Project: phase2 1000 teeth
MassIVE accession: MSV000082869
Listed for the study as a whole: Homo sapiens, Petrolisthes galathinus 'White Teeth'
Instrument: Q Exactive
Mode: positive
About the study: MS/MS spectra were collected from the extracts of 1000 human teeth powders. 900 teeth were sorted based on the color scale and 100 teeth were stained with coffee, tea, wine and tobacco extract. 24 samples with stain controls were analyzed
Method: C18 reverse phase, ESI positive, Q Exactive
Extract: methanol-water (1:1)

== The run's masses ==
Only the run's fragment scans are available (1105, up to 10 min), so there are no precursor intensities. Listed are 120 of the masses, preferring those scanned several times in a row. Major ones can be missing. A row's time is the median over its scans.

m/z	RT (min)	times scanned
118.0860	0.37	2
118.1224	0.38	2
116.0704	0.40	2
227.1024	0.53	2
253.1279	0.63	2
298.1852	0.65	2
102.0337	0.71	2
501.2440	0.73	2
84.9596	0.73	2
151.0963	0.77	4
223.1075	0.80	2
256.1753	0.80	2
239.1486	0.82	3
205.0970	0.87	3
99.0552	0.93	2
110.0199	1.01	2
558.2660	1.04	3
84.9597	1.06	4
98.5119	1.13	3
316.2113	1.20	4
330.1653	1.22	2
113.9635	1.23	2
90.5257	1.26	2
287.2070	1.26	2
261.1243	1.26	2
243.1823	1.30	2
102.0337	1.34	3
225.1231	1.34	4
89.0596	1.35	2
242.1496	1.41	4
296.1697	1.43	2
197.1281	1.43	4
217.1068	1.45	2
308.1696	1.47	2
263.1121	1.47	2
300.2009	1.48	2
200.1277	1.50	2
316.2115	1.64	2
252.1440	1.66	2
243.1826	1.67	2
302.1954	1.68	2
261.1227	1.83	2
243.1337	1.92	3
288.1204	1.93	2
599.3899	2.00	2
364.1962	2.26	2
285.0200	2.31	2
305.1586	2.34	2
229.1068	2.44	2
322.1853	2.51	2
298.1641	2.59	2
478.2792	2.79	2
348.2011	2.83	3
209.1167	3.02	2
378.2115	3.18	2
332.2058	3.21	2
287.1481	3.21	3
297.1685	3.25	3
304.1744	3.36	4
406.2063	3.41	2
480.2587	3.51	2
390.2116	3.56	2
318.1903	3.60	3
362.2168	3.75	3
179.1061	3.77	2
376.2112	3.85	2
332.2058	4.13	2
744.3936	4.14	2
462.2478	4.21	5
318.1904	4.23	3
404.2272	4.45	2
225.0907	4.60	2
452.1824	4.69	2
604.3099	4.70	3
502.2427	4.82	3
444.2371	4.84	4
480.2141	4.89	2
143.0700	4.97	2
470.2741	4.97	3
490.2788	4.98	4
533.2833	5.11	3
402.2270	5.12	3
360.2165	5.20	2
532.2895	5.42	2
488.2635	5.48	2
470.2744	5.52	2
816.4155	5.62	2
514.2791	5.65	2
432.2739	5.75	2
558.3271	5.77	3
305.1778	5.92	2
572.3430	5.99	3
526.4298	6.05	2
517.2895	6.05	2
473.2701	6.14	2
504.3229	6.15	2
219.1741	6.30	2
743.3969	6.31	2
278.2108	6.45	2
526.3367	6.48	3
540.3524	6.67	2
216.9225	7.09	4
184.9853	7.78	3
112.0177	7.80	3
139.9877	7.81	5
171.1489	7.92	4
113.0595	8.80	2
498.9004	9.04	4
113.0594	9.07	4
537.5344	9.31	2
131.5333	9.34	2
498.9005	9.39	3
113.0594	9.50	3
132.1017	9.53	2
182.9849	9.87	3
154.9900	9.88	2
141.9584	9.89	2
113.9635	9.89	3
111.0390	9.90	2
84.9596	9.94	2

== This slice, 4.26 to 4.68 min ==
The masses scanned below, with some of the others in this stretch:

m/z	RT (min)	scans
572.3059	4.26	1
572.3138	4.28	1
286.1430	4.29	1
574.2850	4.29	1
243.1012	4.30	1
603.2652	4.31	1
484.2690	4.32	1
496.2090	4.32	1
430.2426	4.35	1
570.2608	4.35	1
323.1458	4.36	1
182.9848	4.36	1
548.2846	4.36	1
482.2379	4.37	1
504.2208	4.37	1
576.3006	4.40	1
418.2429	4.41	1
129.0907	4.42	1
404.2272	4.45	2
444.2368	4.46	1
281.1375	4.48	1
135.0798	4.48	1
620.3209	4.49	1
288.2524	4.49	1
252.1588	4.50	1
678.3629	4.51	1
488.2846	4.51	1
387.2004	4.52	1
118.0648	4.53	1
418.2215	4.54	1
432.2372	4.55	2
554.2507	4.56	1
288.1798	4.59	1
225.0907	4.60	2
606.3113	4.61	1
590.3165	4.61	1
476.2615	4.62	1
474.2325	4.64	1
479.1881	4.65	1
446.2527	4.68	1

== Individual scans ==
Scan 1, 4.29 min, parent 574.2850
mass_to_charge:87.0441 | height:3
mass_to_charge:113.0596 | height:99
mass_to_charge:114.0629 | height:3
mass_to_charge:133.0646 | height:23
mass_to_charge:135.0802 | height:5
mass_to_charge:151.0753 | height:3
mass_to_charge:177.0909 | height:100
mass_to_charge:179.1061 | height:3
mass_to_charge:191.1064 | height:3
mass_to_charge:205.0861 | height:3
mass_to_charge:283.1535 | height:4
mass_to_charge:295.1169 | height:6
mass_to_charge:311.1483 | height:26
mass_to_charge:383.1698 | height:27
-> Likely formula C27H40O12 ([M+NH4]+, ion C27H44NO12+). Likely class: Carboxylic acids and derivatives.
Annotated peaks:
  383.1698 = C19H27O8+
  311.1483 = C16H23O6+
  295.1169 = C15H19O6+
  177.0909 = C11H13O2+
  135.0802 = C9H11O+
  133.0646 = C9H9O+
  113.0596 = C6H9O2+

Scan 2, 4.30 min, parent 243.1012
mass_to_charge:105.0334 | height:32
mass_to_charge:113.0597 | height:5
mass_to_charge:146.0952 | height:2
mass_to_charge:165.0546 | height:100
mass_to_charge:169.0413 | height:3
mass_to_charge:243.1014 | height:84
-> Likely formula C15H14O3 ([M+H]+, ion C15H15O3+). Likely class: Benzene and substituted derivatives.
Annotated peaks:
  243.1014 = C15H15O3+ precursor
  165.0546 = C9H9O3+ (loss of C6H6)
  113.0597 = C6H9O2+
  105.0334 = C7H5O+

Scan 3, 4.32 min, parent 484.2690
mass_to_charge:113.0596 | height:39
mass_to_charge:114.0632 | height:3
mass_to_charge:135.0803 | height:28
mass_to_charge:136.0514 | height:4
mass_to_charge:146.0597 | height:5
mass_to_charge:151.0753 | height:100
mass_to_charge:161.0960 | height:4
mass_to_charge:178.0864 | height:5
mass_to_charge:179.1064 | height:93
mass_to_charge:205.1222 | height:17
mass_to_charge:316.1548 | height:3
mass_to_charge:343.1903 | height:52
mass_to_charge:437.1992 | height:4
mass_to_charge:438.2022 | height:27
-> Ranked ion formulas (unconfirmed): C28H38NO6+ 0.81. If C28H38NO6+: peaks explained: 343.1903 C21H27O4+, 205.1222 C13H17O2+, 179.1064 C11H15O2+, 178.0864 C10H12NO2+, 161.0960 C11H13O+, 151.0753 C9H11O2+, 146.0597 C9H8NO+, 135.0803 C9H11O+, 113.0596 C6H9O2+. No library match.

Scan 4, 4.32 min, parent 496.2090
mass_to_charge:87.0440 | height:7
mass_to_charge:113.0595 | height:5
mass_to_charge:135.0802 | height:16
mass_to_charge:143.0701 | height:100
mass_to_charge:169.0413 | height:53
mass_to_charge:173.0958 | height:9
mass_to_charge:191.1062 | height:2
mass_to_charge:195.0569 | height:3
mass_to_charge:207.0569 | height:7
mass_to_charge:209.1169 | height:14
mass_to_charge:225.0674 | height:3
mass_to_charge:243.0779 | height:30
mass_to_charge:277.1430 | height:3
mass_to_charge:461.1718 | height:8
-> Best ion formula, uncertain: C25H35ClNO7+.
Chance of each structure for C25H31ClO7 [M+NH4]+:
  10% CC(=O)OCC(O)COc1ccc(C(C)(C)c2ccc(OCC(CCl)OC(C)=O)cc2)cc1 (in silico)
  90% not listed
Annotated peaks:
  461.1718 = C25H30ClO6+ (loss of H2O + NH3)
  243.0779 = C12H16ClO3+
  209.1169 = C12H17O3+
  207.0569 = C12H12ClO+
  173.0958 = C12H13O+
  169.0413 = C9H10ClO+
  143.0701 = C7H11O3+
  135.0802 = C9H11O+
  113.0595 = C6H9O2+
  87.0440 = C4H7O2+

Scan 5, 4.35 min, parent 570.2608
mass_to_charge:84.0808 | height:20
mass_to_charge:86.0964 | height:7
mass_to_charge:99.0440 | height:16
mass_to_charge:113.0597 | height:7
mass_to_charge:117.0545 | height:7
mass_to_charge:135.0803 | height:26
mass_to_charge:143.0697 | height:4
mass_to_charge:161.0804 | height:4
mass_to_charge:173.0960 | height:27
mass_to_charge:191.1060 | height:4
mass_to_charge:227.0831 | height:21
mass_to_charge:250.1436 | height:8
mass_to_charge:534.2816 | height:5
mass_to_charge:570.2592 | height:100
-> Small ions: 135.0803 C9H11O+, 117.0545 C5H9O3+, 113.0597 C6H9O2+, 99.0440 C5H7O2+, 86.0964 C5H12N+, 84.0808 C5H10N+. Often a marker: 86.0964 (leucine or isoleucine immonium), 84.0808 (lysine or pipecolate immonium); isomers are possible. Ranked ion formulas (unconfirmed): C31H41NO7P+ 0.28. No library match.

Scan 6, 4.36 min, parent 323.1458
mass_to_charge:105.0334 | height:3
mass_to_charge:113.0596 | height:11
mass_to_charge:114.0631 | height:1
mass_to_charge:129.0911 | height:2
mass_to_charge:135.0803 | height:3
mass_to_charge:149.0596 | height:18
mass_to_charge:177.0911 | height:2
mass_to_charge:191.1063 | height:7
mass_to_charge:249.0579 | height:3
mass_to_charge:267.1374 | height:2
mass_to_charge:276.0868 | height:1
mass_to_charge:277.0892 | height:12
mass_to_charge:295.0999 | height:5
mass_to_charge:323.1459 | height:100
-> Likely formula C15H24O6 ([M+Na]+, ion C15H24NaO6+). This ion alone may not settle the call.
Annotated peaks:
  323.1459 = C15H24NaO6+ precursor
  191.1063 = C12H15O2+
  177.0911 = C11H13O2+
  149.0596 = C9H9O2+
  135.0803 = C9H11O+
  129.0911 = C7H13O2+
  113.0596 = C6H9O2+
  105.0334 = C7H5O+

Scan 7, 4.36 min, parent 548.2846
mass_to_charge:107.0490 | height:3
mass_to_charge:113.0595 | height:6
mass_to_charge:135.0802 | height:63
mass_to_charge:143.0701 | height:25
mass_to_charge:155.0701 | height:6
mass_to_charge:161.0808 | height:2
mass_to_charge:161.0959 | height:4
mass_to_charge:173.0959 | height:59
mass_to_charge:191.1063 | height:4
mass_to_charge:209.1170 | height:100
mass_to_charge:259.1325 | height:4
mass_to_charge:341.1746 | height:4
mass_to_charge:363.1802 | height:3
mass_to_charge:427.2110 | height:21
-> Likely formula C29H38O9 ([M+NH4]+, ion C29H42NO9+). Likely class: Benzene and substituted derivatives.
Chance of each structure for C29H38O9 [M+NH4]+:
  19% C=C(C)C(=O)OCC(O)COc1ccc(C(C)(C)c2ccc(OCC(O)COC(=O)C(C)CO)cc2)cc1 (in silico)
  81% not listed
Annotated peaks:
  427.2110 = C25H31O6+
  259.1325 = C16H19O3+
  209.1170 = C12H17O3+
  191.1063 = C12H15O2+
  173.0959 = C12H13O+
  155.0701 = C8H11O3+
  143.0701 = C7H11O3+
  135.0802 = C9H11O+
  113.0595 = C6H9O2+

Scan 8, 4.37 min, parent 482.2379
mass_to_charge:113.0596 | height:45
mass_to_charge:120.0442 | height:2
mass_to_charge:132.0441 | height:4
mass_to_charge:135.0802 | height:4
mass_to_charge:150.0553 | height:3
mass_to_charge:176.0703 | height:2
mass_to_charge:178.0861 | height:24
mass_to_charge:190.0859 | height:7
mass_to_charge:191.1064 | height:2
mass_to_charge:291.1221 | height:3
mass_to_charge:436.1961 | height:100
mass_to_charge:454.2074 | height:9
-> Composition C24H36NO9+; not identified further. Likely class: Benzene and substituted derivatives.
Annotated peaks:
  454.2074 = C22H32NO9+ (loss of C2H4)
  436.1961 = C22H30NO8+ (loss of C2H6O)
  190.0859 = C11H12NO2+
  178.0861 = C10H12NO2+
  132.0441 = C8H6NO+
  113.0596 = C6H9O2+

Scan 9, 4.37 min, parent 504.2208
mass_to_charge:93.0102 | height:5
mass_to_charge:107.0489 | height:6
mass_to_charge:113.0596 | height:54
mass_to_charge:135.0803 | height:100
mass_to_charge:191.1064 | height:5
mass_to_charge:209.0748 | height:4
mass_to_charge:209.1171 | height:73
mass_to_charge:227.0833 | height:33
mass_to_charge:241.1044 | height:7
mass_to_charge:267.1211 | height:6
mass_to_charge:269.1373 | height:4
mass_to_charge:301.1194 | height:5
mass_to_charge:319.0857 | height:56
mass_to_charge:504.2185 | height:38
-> Composition C24H35NNaO9+; not identified further. Likely class: Benzene and substituted derivatives. This ion alone may not settle the call.
Annotated peaks:
  504.2185 = C24H35NNaO9+ precursor
  269.1373 = C14H21O5+
  241.1044 = C10H18NaO5+
  209.1171 = C12H17O3+
  191.1064 = C12H15O2+
  135.0803 = C9H11O+
  113.0596 = C6H9O2+
  107.0489 = C7H7O+

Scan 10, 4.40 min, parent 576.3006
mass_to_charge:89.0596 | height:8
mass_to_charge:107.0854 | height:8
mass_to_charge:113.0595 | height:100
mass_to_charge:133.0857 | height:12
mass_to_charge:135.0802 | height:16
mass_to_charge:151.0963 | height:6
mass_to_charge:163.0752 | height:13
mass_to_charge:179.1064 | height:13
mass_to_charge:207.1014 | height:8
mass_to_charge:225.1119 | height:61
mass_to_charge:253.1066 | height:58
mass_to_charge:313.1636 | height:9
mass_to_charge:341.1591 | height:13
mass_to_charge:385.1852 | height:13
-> Likely formula C27H42O12 ([M+NH4]+, ion C27H46NO12+). Likely class: Carboxylic acids and derivatives.
Annotated peaks:
  385.1852 = C19H29O8+
  341.1591 = C17H25O7+
  313.1636 = C16H25O6+
  253.1066 = C13H17O5+
  225.1119 = C12H17O4+
  207.1014 = C12H15O3+
  179.1064 = C11H15O2+
  163.0752 = C10H11O2+
  151.0963 = C6H15O4+
  135.0802 = C9H11O+
  133.0857 = C6H13O3+
  113.0595 = C6H9O2+
  107.0854 = C8H11+
  89.0596 = C4H9O2+

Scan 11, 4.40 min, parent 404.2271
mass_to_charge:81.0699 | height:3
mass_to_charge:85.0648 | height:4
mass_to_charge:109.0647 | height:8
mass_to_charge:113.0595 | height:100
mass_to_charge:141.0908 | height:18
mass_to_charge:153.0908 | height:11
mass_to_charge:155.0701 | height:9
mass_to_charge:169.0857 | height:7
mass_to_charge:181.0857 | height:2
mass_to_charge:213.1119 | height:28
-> Likely formula C19H30O8 ([M+NH4]+, ion C19H34NO8+). Likely class: Carboxylic acids and derivatives.
Annotated peaks:
  213.1119 = C11H17O4+
  169.0857 = C9H13O3+
  155.0701 = C8H11O3+
  153.0908 = C9H13O2+
  141.0908 = C8H13O2+
  113.0595 = C6H9O2+
  109.0647 = C7H9O+
  85.0648 = C5H9O+

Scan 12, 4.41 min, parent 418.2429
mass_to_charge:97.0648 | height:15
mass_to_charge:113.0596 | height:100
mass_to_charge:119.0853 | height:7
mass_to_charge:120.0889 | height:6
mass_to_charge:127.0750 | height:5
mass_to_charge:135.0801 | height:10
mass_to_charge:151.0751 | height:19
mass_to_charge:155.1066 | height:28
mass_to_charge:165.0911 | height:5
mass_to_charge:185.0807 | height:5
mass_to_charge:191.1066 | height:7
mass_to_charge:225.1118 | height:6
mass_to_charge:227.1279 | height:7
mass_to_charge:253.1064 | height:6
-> Best ion formula, uncertain: C20H36NO8+.
Annotated peaks:
  227.1279 = C12H19O4+
  225.1118 = C12H17O4+
  191.1066 = C12H15O2+
  185.0807 = C9H13O4+
  165.0911 = C10H13O2+
  155.1066 = C9H15O2+
  151.0751 = C9H11O2+
  135.0801 = C9H11O+
  127.0750 = C7H11O2+
  119.0853 = C9H11+
  113.0596 = C6H9O2+
  97.0648 = C6H9O+

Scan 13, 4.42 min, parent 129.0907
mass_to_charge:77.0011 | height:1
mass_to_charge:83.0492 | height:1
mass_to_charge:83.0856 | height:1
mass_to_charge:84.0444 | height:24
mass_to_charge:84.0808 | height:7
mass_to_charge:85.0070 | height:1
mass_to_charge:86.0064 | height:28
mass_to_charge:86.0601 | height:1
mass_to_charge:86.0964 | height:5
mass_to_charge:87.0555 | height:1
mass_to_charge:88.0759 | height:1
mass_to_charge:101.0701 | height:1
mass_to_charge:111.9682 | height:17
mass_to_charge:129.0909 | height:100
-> Small ions: 84.0808 C5H10N+, 84.0444 C4H6NO+, 83.0856 C6H11+. Often a marker: 84.0808 (lysine or pipecolate immonium), 84.0444 (glutamate or glutamine fragment); isomers are possible. Formula: undetermined. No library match.

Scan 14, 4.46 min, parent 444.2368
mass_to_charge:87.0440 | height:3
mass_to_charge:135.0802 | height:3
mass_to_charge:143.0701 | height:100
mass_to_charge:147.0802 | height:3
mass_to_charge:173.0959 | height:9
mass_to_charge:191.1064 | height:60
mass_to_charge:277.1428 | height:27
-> Likely C=C(C)C(=O)OCC(O)COc1ccc(C(C)(C)c2ccc(OCC3CO3)cc2)cc1 (C25H30O6, [M+NH4]+). Likely class: Benzene and substituted derivatives.
Chance of each structure for C25H30O6 [M+NH4]+:
  73% C=C(C)C(=O)OCC(O)COc1ccc(C(C)(C)c2ccc(OCC3CO3)cc2)cc1
  27% not listed
Annotated peaks:
  277.1428 = C16H21O4+ (*C(C)(C)c1ccc(OCC(O)COC(=O)C(=C)C)cc1)
  191.1064 = C12H15O2+ (*C(C)(C)c1ccc(OCC2CO2)cc1)
  173.0959 = C12H13O+
  143.0701 = C7H11O3+ (*CC(O)COC(=O)C(=C)C)

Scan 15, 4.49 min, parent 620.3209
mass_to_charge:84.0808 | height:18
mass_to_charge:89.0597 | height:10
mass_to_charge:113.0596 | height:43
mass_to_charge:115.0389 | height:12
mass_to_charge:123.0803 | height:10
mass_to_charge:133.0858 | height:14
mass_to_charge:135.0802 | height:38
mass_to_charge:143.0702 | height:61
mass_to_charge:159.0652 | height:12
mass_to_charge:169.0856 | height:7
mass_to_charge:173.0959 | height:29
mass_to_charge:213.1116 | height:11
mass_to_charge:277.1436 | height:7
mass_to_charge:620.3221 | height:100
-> Best ion formula, uncertain: C36H46NO8+.
Annotated peaks:
  620.3221 = C36H46NO8+ precursor
  277.1436 = C16H21O4+
  213.1116 = C11H17O4+
  173.0959 = C12H13O+
  169.0856 = C9H13O3+
  159.0652 = C7H11O4+
  143.0702 = C7H11O3+
  135.0802 = C9H11O+
  123.0803 = C8H11O+
  115.0389 = C5H7O3+
  113.0596 = C6H9O2+
  84.0808 = C5H10N+

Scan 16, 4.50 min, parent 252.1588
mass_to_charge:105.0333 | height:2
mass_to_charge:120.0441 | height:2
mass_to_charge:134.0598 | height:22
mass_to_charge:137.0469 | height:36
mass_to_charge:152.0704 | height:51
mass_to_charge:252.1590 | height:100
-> Likely formula C14H21NO3 ([M+H]+, ion C14H22NO3+). Likely class: Benzene and substituted derivatives.
Chance of each structure for C14H21NO3 [M+H]+:
  45% 2-butoxyethyl 4-(methylamino)benzoate, CCCCOCCOC(=O)c1ccc(NC)cc1
  7% 2-(2-methylpropoxy)ethyl 4-(methylamino)benzoate, CNc1ccc(C(=O)OCCOCC(C)C)cc1
  4% 2-[(2-methylpropan-2-yl)oxy]ethyl 4-(methylamino)benzoate, CNc1ccc(C(=O)OCCOC(C)(C)C)cc1
  44% not listed
Annotated peaks:
  252.1590 = C14H22NO3+ precursor
  152.0704 = C8H10NO2+
  137.0469 = C7H7NO2+•
  134.0598 = C8H8NO+

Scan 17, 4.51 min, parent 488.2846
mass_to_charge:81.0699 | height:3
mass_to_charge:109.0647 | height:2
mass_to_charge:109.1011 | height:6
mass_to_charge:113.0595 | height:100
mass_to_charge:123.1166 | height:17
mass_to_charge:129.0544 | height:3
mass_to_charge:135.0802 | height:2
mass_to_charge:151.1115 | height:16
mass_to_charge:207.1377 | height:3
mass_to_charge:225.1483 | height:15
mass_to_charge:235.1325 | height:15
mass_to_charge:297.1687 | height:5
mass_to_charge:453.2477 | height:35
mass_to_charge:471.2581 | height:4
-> Likely formula C24H38O9 ([M+NH4]+, ion C24H42NO9+).
Annotated peaks:
  471.2581 = C24H39O9+ (loss of NH3)
  453.2477 = C24H37O8+ (loss of H2O + NH3)
  297.1687 = C16H25O5+
  235.1325 = C14H19O3+
  225.1483 = C13H21O3+
  151.1115 = C10H15O+
  123.1166 = C9H15+
  113.0595 = C6H9O2+
  109.1011 = C8H13+

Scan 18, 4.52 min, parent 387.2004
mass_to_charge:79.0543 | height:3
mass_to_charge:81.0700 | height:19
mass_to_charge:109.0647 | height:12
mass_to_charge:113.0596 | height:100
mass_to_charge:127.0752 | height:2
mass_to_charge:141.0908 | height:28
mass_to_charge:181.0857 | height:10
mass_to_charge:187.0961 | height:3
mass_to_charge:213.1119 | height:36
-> Elutes with scan 11, and the two masses fit one molecule, C19H30O8, as [M+NH4]+ there and [M+H]+ here. So this ion is probably C19H31O8+.
Annotated peaks:
  213.1119 = C11H17O4+
  181.0857 = C10H13O3+
  141.0908 = C8H13O2+
  113.0596 = C6H9O2+
  109.0647 = C7H9O+
  81.0700 = C6H9+

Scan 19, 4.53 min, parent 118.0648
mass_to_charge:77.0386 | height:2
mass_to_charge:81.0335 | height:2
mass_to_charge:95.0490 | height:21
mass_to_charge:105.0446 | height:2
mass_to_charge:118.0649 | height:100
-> Best ion formula, uncertain: C8H8N+.

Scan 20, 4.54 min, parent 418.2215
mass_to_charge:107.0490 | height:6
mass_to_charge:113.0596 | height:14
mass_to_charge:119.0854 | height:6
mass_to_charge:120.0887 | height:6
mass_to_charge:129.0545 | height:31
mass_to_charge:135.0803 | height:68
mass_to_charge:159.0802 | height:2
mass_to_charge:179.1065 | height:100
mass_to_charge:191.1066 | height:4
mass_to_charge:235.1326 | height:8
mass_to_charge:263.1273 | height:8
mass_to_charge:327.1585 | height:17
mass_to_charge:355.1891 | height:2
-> Likely formula C23H28O6 ([M+NH4]+, ion C23H32NO6+). Likely class: Benzene and substituted derivatives.
Annotated peaks:
  327.1585 = C20H23O4+ (loss of C3H9NO2)
  263.1273 = C15H19O4+
  235.1326 = C14H19O3+
  179.1065 = C11H15O2+
  135.0803 = C9H11O+
  129.0545 = C6H9O3+
  119.0854 = C9H11+
  113.0596 = C6H9O2+
  107.0490 = C7H7O+

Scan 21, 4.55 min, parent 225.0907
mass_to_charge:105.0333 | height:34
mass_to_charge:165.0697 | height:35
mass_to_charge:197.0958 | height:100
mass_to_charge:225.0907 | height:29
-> [M+H-H2O]+ of C15H14O3; best candidate, uncertain: methyl 2-hydroxy-2,2-diphenylacetate, COC(=O)C(O)(c1ccccc1)c1ccccc1.
Chance of each structure for C15H14O3 [M+H-H2O]+:
  69% methyl 2-hydroxy-2,2-diphenylacetate, COC(=O)C(O)(c1ccccc1)c1ccccc1
  31% not listed
Annotated peaks:
  225.0907 = C15H13O2+ precursor
  197.0958 = C14H13O+ (loss of CO)
  165.0697 = C13H9+ (loss of C2H4O2)
  105.0333 = C7H5O+

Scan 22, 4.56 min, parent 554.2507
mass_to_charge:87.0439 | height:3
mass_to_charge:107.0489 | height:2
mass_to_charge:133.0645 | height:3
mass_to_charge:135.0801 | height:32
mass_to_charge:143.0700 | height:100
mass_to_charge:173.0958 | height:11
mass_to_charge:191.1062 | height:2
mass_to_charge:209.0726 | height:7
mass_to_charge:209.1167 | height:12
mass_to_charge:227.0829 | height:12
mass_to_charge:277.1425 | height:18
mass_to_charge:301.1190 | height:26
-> Likely formula C28H37ClO8 ([M+NH4]+, ion C28H41ClNO8+). Likely class: Benzene and substituted derivatives.
Annotated peaks:
  301.1190 = C15H22ClO4+
  277.1425 = C16H21O4+
  227.0829 = C12H16ClO2+
  209.1167 = C12H17O3+
  209.0726 = C12H14ClO+
  173.0958 = C12H13O+
  143.0700 = C7H11O3+
  135.0801 = C9H11O+

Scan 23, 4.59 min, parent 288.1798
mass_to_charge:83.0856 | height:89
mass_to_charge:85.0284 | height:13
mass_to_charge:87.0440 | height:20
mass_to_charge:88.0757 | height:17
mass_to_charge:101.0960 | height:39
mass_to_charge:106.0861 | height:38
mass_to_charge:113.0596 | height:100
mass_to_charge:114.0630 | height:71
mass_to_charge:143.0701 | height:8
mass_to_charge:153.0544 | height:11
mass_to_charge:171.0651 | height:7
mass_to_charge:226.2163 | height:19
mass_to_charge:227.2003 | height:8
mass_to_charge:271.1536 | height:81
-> Composition C14H26NO5+; not identified further.
Annotated peaks:
  271.1536 = C14H23O5+ (loss of NH3)
  171.0651 = C8H11O4+
  153.0544 = C8H9O3+
  143.0701 = C7H11O3+
  113.0596 = C6H9O2+
  101.0960 = C6H13O+
  87.0440 = C4H7O2+
  85.0284 = C4H5O2+
  83.0856 = C6H11+

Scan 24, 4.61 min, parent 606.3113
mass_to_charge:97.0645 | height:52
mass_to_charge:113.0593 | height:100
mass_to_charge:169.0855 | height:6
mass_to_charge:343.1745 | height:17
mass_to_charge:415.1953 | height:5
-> Ranked ion formulas (unconfirmed): C28H48NO13+ 0.82. Top candidate: [M+NH4]+ of C28H44O13. If C28H48NO13+: fragment formulas: 415.1953 C20H31O9+, 343.1745 C17H27O7+, 169.0855 C9H13O3+, 113.0593 C6H9O2+, 97.0645 C6H9O+. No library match.

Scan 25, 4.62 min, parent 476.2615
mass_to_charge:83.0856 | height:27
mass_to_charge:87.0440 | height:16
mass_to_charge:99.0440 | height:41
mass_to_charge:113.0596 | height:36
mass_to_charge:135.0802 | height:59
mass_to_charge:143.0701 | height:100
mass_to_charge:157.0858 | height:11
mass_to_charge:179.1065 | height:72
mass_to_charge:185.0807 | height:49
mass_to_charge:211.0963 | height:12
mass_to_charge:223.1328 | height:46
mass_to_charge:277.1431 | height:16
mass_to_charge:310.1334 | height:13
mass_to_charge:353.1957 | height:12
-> Likely formula C26H34O7 ([M+NH4]+, ion C26H38NO7+). Likely class: Benzene and substituted derivatives. This scan alone may not settle the call.
Chance of each structure for C26H34O7 [M+NH4]+:
  10% CC=CC(=O)OCC(O)COc1ccc(C(C)(C)c2ccc(OCC(O)COC)cc2)cc1
  8% C=C(C)C(=O)OCC(O)COc1ccc(C(C)(C)c2ccc(OCC(O)COC)cc2)cc1 (in silico)
  82% not listed
Annotated peaks:
  353.1957 = C19H29O6+
  277.1431 = C16H21O4+
  223.1328 = C13H19O3+
  211.0963 = C11H15O4+
  185.0807 = C9H13O4+
  179.1065 = C11H15O2+
  157.0858 = C8H13O3+
  143.0701 = C7H11O3+
  135.0802 = C9H11O+
  113.0596 = C6H9O2+
  99.0440 = C5H7O2+
  87.0440 = C4H7O2+
  83.0856 = C6H11+

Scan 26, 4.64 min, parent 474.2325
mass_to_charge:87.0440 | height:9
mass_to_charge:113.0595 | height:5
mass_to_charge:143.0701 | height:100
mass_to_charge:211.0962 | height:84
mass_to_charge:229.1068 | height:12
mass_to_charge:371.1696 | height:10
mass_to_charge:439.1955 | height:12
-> Likely formula C22H32O10 ([M+NH4]+, ion C22H36NO10+). Likely class: Carboxylic acids and derivatives.
Chance of each structure for C22H32O10 [M+NH4]+:
  17% C=C(C)C(=O)OCC(O)COC(=O)C1CCCCC1C(=O)OCC(O)COC(=O)C(=C)C
  12% C=C(C)C(=O)OCC(O)COC(=O)C1CCC(C(=O)OCC(O)COC(=O)C(=C)C)CC1
  9% C=C(C)C(=O)OCC(O)COC(=O)C(=C)CC(C)(C)C(=O)OCC(O)COC(=O)C(=C)C
  62% not listed
Annotated peaks:
  439.1955 = C22H31O9+ (loss of H2O + NH3)
  371.1696 = C18H27O8+
  229.1068 = C11H17O5+
  211.0962 = C11H15O4+
  143.0701 = C7H11O3+
  113.0595 = C6H9O2+
  87.0440 = C4H7O2+

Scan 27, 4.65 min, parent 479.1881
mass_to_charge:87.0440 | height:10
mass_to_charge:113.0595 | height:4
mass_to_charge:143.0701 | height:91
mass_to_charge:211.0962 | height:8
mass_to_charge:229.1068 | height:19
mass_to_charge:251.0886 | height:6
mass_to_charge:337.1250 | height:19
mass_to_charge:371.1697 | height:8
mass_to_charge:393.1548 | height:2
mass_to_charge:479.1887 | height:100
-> Elutes with scan 26, and together they fit one molecule, C22H32O10, as [M+NH4]+ there and [M+Na]+ here. That would make the ion C22H32NaO10+.
Chance of each structure for C22H32O10 [M+Na]+:
  8% C=C(C)C(=O)OCC(O)COC(=O)C1CCCCC1C(=O)OCC(O)COC(=O)C(=C)C
  4% C=C(C)C(=O)OCC(O)COC(=O)C1CCC(C(=O)OCC(O)COC(=O)C(=C)C)CC1
  3% C=C(C)C(=O)OCC(O)COC(=O)C(=C)CC(C)(C)C(=O)OCC(O)COC(=O)C(=C)C
  85% not listed
Annotated peaks:
  479.1887 = C22H32NaO10+ precursor
  371.1697 = C18H27O8+
  337.1250 = C15H22NaO7+
  251.0886 = C11H16NaO5+
  229.1068 = C11H17O5+
  211.0962 = C11H15O4+
  143.0701 = C7H11O3+
  113.0595 = C6H9O2+
  87.0440 = C4H7O2+

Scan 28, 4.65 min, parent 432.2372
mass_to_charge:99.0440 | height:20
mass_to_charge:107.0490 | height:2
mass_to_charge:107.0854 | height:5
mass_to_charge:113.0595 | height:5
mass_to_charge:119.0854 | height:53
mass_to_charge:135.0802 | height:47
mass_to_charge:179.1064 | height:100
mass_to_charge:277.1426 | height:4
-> Likely formula C24H30O6 ([M+NH4]+, ion C24H34NO6+).
Annotated peaks:
  179.1064 = C11H15O2+
  135.0802 = C9H11O+
  119.0854 = C9H11+
  113.0595 = C6H9O2+
  107.0854 = C8H11+
  99.0440 = C5H7O2+

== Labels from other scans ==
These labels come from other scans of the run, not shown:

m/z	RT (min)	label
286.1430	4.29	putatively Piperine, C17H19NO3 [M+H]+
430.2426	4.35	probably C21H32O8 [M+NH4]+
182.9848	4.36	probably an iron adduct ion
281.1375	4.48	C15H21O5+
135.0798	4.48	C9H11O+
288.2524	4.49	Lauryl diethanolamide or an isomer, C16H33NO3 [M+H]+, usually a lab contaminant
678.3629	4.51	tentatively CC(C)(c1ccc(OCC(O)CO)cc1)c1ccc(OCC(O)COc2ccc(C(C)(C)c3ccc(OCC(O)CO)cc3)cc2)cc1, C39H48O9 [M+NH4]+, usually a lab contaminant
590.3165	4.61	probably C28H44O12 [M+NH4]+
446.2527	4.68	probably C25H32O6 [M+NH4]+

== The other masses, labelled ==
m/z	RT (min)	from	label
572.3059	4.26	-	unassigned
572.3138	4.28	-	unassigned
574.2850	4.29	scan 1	probably C27H40O12 [M+NH4]+
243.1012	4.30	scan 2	probably C15H14O3 [M+H]+
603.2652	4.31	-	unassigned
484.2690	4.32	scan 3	unassigned
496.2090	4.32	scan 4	tentatively C25H35ClNO7+
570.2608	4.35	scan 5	unassigned
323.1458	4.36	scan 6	probably C15H24O6 [M+Na]+
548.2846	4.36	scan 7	probably C29H38O9 [M+NH4]+
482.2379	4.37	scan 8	C24H36NO9+
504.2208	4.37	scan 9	probably C24H35NNaO9+
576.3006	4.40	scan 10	probably C27H42O12 [M+NH4]+
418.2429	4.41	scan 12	tentatively C20H36NO8+
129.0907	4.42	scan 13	unassigned
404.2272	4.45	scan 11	probably C19H30O8 [M+NH4]+
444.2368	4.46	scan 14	likely C=C(C)C(=O)OCC(O)COc1ccc(C(C)(C)c2ccc(OCC3CO3)cc2)cc1, C25H30O6 [M+NH4]+
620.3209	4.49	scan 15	tentatively C36H46NO8+
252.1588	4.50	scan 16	probably C14H21NO3 [M+H]+
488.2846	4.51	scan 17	probably C24H38O9 [M+NH4]+
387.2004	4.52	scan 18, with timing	probably [M+H]+ of the molecule that gives 404.2272 (C19H30O8)
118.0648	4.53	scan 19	tentatively C8H8N+
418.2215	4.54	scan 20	probably C23H28O6 [M+NH4]+
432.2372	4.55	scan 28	probably C24H30O6 [M+NH4]+
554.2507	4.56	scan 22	probably C28H37ClO8 [M+NH4]+
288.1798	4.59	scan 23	C14H26NO5+
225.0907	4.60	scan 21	tentatively methyl 2-hydroxy-2,2-diphenylacetate, C15H14O3 [M+H-H2O]+
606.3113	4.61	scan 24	unassigned
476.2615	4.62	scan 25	probably C26H34O7 [M+NH4]+
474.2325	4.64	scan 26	probably C22H32O10 [M+NH4]+
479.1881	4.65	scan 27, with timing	probably [M+Na]+ of the molecule that gives 474.2325 (C22H32O10)

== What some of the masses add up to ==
- At 4.45 min, 2 masses probably come from one molecule, C19H30O8: 404.2272 [M+NH4]+ and 387.2004 [M+H]+.
- At 4.64 min, 2 masses probably come from one molecule, C22H32O10: 474.2325 [M+NH4]+ and 479.1881 [M+Na]+.